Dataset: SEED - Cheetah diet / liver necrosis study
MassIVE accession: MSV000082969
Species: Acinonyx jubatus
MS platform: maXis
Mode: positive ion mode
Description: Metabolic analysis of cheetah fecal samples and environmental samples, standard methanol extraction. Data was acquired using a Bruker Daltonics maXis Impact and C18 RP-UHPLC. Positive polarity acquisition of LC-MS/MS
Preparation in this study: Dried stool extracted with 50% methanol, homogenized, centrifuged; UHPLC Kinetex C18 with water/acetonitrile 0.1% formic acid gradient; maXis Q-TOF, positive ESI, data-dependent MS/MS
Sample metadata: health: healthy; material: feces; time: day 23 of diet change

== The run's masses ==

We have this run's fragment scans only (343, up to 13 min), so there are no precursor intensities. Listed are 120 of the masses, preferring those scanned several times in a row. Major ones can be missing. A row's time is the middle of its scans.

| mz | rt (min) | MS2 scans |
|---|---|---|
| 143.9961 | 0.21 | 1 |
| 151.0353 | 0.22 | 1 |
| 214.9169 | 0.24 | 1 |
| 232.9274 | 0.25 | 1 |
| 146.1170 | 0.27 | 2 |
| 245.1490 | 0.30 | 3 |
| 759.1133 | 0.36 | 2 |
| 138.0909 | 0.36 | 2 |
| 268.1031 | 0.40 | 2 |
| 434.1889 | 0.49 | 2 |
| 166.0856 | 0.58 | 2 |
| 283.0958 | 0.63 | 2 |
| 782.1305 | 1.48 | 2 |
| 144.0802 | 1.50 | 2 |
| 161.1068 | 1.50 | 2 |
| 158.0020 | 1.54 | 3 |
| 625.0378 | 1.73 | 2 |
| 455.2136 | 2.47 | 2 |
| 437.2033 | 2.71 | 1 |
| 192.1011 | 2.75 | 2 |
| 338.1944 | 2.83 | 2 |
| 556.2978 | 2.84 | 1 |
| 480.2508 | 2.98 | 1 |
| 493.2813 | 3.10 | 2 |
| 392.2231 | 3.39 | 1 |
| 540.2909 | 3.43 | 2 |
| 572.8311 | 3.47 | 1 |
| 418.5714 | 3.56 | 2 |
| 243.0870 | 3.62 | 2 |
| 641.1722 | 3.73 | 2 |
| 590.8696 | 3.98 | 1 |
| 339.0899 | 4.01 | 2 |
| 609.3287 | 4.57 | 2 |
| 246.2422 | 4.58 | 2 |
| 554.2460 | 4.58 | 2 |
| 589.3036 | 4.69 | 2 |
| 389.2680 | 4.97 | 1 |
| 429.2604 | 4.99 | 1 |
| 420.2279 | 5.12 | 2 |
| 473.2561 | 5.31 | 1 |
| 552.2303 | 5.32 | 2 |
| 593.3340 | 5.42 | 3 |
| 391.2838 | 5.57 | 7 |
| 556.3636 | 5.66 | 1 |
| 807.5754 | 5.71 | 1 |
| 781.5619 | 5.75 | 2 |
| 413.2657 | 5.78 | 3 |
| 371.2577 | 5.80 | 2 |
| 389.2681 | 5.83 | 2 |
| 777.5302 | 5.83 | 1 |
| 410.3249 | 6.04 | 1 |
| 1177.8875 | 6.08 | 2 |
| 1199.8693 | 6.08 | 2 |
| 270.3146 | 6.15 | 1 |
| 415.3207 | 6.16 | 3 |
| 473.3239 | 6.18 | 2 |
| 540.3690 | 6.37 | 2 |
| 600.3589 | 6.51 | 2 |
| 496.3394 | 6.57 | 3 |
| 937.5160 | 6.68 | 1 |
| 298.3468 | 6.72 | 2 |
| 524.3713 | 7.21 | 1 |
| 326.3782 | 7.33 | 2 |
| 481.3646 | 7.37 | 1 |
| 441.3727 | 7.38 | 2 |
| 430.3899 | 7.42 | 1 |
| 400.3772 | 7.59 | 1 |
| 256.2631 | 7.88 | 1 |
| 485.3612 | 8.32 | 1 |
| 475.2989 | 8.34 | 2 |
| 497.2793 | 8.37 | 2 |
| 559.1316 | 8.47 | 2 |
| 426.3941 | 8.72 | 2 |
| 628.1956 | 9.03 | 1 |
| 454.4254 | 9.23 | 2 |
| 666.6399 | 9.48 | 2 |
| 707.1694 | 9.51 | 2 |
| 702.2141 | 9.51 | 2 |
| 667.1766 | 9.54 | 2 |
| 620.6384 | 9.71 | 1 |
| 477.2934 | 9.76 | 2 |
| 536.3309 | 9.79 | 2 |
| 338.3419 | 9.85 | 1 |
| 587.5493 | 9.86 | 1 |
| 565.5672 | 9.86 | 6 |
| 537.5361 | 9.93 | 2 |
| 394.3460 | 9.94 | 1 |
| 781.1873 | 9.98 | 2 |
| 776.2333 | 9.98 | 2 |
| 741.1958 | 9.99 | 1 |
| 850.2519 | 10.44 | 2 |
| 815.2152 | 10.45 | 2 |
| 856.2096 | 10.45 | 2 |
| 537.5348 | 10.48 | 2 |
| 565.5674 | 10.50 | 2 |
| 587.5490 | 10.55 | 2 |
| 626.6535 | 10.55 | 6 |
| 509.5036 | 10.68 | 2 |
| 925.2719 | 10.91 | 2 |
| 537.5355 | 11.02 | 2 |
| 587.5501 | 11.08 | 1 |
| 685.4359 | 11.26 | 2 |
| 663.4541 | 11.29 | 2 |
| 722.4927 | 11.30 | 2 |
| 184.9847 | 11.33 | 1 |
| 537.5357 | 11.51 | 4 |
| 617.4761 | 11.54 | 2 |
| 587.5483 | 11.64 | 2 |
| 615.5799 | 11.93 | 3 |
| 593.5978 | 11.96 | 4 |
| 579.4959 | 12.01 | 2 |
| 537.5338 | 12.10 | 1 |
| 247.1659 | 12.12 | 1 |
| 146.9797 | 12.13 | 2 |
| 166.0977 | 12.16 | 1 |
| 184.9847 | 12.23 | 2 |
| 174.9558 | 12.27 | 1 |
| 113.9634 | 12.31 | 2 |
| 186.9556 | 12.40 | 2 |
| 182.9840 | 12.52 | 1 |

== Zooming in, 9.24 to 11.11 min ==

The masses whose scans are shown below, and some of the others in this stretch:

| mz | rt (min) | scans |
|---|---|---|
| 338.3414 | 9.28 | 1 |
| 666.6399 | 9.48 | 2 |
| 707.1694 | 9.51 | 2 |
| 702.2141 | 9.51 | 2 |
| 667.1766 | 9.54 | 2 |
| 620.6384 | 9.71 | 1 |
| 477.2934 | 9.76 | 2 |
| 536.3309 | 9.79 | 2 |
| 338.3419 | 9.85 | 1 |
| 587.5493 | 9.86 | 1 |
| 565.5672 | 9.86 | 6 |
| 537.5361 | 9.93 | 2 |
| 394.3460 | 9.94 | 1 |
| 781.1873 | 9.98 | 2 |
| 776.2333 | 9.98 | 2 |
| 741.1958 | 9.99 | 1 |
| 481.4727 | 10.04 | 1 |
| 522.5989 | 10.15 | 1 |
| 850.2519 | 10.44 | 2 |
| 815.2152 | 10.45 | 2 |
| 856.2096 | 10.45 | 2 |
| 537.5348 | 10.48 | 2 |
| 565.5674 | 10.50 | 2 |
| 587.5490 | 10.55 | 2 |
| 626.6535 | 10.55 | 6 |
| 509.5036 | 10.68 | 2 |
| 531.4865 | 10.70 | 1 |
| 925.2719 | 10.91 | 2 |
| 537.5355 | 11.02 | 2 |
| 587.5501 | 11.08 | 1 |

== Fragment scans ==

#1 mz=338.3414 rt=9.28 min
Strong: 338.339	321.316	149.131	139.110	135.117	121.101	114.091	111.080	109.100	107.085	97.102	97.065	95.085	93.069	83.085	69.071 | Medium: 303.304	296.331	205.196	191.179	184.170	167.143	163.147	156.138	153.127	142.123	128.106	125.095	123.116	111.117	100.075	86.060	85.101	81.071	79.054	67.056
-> Ion C22H44NO+, likely [M+H]+ of C22H43NO; structure open. Class: Fatty Acyls.
Peaks:
  79.054 C6H7+
  83.085 C6H11+
  85.101 C6H13+
  86.060 C4H8NO+
  93.069 C7H9+
  95.085 C7H11+
  97.065 C6H9O+
  97.102 C7H13+
  100.075 C5H10NO+
  107.085 C8H11+
  109.100 C8H13+
  111.080 C7H11O+
  111.117 C8H15+
  114.091 C6H12NO+
  121.101 C9H13+
  123.116 C9H15+
  125.095 C8H13O+
  128.106 C7H14NO+
  135.117 C10H15+
  139.110 C9H15O+
  142.123 C8H16NO+
  149.131 C11H17+
  153.127 C10H17O+
  156.138 C9H18NO+
  163.147 C12H19+
  167.143 C11H19O+
  184.170 C11H22NO+
  296.331 C20H42N+ (loss of C2H2O)
  303.304 C22H39+ (loss of H2O + NH3)
  321.316 C22H41O+ (loss of NH3)
  338.339 C22H44NO+ precursor

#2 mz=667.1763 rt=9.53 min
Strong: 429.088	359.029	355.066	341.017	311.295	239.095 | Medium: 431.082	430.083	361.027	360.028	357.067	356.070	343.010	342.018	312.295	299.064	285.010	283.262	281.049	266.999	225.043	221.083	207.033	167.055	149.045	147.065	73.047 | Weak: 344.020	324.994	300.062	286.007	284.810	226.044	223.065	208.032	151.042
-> Reads as siloxane background ion.

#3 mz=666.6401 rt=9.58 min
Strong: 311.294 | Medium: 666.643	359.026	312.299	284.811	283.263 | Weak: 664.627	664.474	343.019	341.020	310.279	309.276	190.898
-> Ion formula probably C42H84NO4+.
Peaks:
  283.263 C18H35O2+
  309.276 C20H37O2+
  311.294 C20H39O2+
  666.643 C42H84NO4+ precursor

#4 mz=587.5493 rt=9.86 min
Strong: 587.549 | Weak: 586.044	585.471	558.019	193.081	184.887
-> The ion is C36H72N2NaO2+. This ion alone may not settle the call.

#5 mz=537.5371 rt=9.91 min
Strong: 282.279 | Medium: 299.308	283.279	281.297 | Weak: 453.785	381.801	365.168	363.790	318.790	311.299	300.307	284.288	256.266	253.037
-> Tentatively N-[2-(hexadecanoylamino)ethyl]hexadecanamide, CCCCCCCCCCCCCCCC(=O)NCCNC(=O)CCCCCCCCCCCCCCC or a related isomer (C34H68N2O2, [M+H]+).
Peaks:
  282.279 C18H36NO+

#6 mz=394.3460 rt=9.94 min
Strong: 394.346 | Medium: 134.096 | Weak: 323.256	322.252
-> [M+H]+ of C28H43N, probably DODPA, CC(C)(C)CC(C)(C)c1ccc(Nc2ccc(C(C)(C)CC(C)(C)C)cc2)cc1. Class: Benzene and substituted derivatives.
Peaks:
  134.096 C9H12N+
  322.252 C23H32N+ (piece *C(C)(C)c1ccc(Nc2ccc(C(C)(C)CC(C)(C)C)cc2)cc1)
  394.346 C28H44N+ precursor
Structure candidates for C28H43N [M+H]+, most likely first:
  DODPA, CC(C)(C)CC(C)(C)c1ccc(Nc2ccc(C(C)(C)CC(C)(C)C)cc2)cc1 0.71
  CCCCCC(C)(C)c1ccc(Nc2ccc(C(C)(C)CCCCC)cc2)cc1 0.12
  CCC(C)(C)C(C)(C)c1ccc(Nc2ccc(C(C)(C)C(C)(C)CC)cc2)cc1 0.04
  something else 0.13

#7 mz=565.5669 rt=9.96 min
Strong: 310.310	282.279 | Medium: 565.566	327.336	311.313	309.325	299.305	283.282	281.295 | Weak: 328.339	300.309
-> Likely N-[2-(hexadecanoylamino)ethyl]octadecanamide, CCCCCCCCCCCCCCCCCC(=O)NCCNC(=O)CCCCCCCCCCCCCCC or a close isomer (C36H72N2O2, [M+H]+). Class: Fatty Acyls.
Peaks:
  281.295 C18H37N2+
  282.279 C18H36NO+
  299.305 C18H39N2O+
  309.325 C20H41N2+
  310.310 C20H40NO+
  327.336 C20H43N2O+
  565.566 C36H73N2O2+ precursor

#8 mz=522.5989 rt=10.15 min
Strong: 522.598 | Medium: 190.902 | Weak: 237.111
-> Ion formula probably C36H76N+. This scan alone may not settle the call.

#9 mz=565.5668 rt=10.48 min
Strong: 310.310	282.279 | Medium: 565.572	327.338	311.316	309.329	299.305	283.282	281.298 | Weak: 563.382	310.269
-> Likely N-[2-(hexadecanoylamino)ethyl]octadecanamide, CCCCCCCCCCCCCCCCCC(=O)NCCNC(=O)CCCCCCCCCCCCCCC or a close isomer (C36H72N2O2, [M+H]+). Class: Fatty Acyls.
Peaks:
  282.279 C18H36NO+
  299.305 C18H39N2O+
  310.310 C20H40NO+
  327.338 C20H43N2O+
  565.572 C36H73N2O2+ precursor

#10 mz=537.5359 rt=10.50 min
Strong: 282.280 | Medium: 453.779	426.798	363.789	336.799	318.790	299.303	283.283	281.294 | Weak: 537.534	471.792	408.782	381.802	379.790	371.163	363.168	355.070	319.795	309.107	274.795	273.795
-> Tentatively N-[2-(hexadecanoylamino)ethyl]hexadecanamide, CCCCCCCCCCCCCCCC(=O)NCCNC(=O)CCCCCCCCCCCCCCC or a related isomer (C34H68N2O2, [M+H]+). Class: Fatty Acyls.
Peaks:
  281.294 C18H37N2+
  282.280 C18H36NO+
  299.303 C18H39N2O+
  537.534 C34H69N2O2+ precursor

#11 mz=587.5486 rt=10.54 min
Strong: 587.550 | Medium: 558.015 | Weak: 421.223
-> Elutes with scan 9, and the two masses fit one molecule, C36H72N2O2, as [M+H]+ there and [M+Na]+ here. From this scan alone: Reads as inorganic or metal-containing ion. This scan alone may not settle the call.

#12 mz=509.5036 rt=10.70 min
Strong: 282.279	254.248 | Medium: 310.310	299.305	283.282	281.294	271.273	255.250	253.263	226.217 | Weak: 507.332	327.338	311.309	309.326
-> Tentatively N-[2-(tetradecanoylamino)ethyl]hexadecanamide, CCCCCCCCCCCCCCCC(=O)NCCNC(=O)CCCCCCCCCCCCC or a related isomer (C32H64N2O2, [M+H]+). Class: Fatty Acyls.
Peaks:
  226.217 C14H28NO+
  253.263 C16H33N2+
  254.248 C16H32NO+
  271.273 C16H35N2O+
  281.294 C18H37N2+
  282.279 C18H36NO+
  299.305 C18H39N2O+
  310.310 C20H40NO+
  327.338 C20H43N2O+

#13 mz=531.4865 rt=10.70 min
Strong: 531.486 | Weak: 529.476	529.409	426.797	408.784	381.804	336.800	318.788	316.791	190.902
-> Appears at about the same time as scan 12, and together they fit one molecule, C32H64N2O2, as [M+H]+ there and [M+Na]+ here. The ion is then C32H64N2NaO2+.

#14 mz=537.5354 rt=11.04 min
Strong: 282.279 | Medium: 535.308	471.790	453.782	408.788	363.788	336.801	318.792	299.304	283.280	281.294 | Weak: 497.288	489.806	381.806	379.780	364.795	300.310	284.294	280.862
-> Tentatively N-[2-(hexadecanoylamino)ethyl]hexadecanamide, CCCCCCCCCCCCCCCC(=O)NCCNC(=O)CCCCCCCCCCCCCCC or a related isomer (C34H68N2O2, [M+H]+).
Peaks:
  281.294 C18H37N2+
  282.279 C18H36NO+
  284.294 C18H38NO+
  299.304 C18H39N2O+

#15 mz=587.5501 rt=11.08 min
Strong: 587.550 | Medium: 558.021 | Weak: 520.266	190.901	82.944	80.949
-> Reads as inorganic or metal-containing ion.

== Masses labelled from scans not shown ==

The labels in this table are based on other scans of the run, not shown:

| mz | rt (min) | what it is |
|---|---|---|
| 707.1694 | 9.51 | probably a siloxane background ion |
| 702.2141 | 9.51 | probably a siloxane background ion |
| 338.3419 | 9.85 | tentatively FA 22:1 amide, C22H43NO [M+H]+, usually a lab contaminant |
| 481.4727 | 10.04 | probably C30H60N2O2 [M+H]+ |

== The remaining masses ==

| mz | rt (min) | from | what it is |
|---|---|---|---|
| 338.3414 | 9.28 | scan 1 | probably C22H43NO [M+H]+ |
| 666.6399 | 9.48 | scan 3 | tentatively C42H84NO4+ |
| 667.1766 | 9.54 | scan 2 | probably a siloxane background ion |
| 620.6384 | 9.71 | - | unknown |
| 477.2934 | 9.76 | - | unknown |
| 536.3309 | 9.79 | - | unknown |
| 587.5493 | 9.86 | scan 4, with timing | probably [M+Na]+ of the molecule that gives 565.5672 (likely N-[2-(hexadecanoylamino)ethyl]octadecanamide or an isomer), usually a lab contaminant |
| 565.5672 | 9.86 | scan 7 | likely N-[2-(hexadecanoylamino)ethyl]octadecanamide or an isomer, C36H72N2O2 [M+H]+, usually a lab contaminant |
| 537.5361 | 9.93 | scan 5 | tentatively N-[2-(hexadecanoylamino)ethyl]hexadecanamide or an isomer, C34H68N2O2 [M+H]+, usually a lab contaminant |
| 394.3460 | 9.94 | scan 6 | likely DODPA, C28H43N [M+H]+, usually a lab contaminant |
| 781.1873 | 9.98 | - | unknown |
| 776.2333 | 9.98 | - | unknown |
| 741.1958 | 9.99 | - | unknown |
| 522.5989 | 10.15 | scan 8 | tentatively C36H76N+ |
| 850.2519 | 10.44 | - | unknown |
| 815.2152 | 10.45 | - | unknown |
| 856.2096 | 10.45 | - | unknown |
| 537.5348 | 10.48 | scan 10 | tentatively N-[2-(hexadecanoylamino)ethyl]hexadecanamide or an isomer, C34H68N2O2 [M+H]+, usually a lab contaminant |
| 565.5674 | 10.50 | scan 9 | likely N-[2-(hexadecanoylamino)ethyl]octadecanamide or an isomer, C36H72N2O2 [M+H]+, usually a lab contaminant |
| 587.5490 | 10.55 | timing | probably [M+Na]+ of the molecule that gives 565.5674 (likely N-[2-(hexadecanoylamino)ethyl]octadecanamide or an isomer), usually a lab contaminant |
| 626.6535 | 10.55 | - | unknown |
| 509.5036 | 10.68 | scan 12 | tentatively N-[2-(tetradecanoylamino)ethyl]hexadecanamide or an isomer, C32H64N2O2 [M+H]+, usually a lab contaminant |
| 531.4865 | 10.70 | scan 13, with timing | probably [M+Na]+ of the molecule that gives 509.5036 (C32H64N2O2), usually a lab contaminant |
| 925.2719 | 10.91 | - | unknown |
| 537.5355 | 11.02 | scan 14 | tentatively N-[2-(hexadecanoylamino)ethyl]hexadecanamide or an isomer, C34H68N2O2 [M+H]+, usually a lab contaminant |
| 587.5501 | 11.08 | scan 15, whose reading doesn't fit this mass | unknown |

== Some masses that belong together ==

- At 9.86 min, 2 masses probably come from one molecule, likely N-[2-(hexadecanoylamino)ethyl]octadecanamide or an isomer (C36H72N2O2), usually a lab contaminant: 565.5672 [M+H]+ and 587.5493 [M+Na]+.
- At 10.50 min, 2 masses probably come from one molecule, likely N-[2-(hexadecanoylamino)ethyl]octadecanamide or an isomer (C36H72N2O2), usually a lab contaminant: 565.5674 [M+H]+ and 587.5490 [M+Na]+.
- At 10.68 min, 2 masses probably come from one molecule, tentatively N-[2-(tetradecanoylamino)ethyl]hexadecanamide or an isomer (C32H64N2O2), usually a lab contaminant: 509.5036 [M+H]+ and 531.4865 [M+Na]+.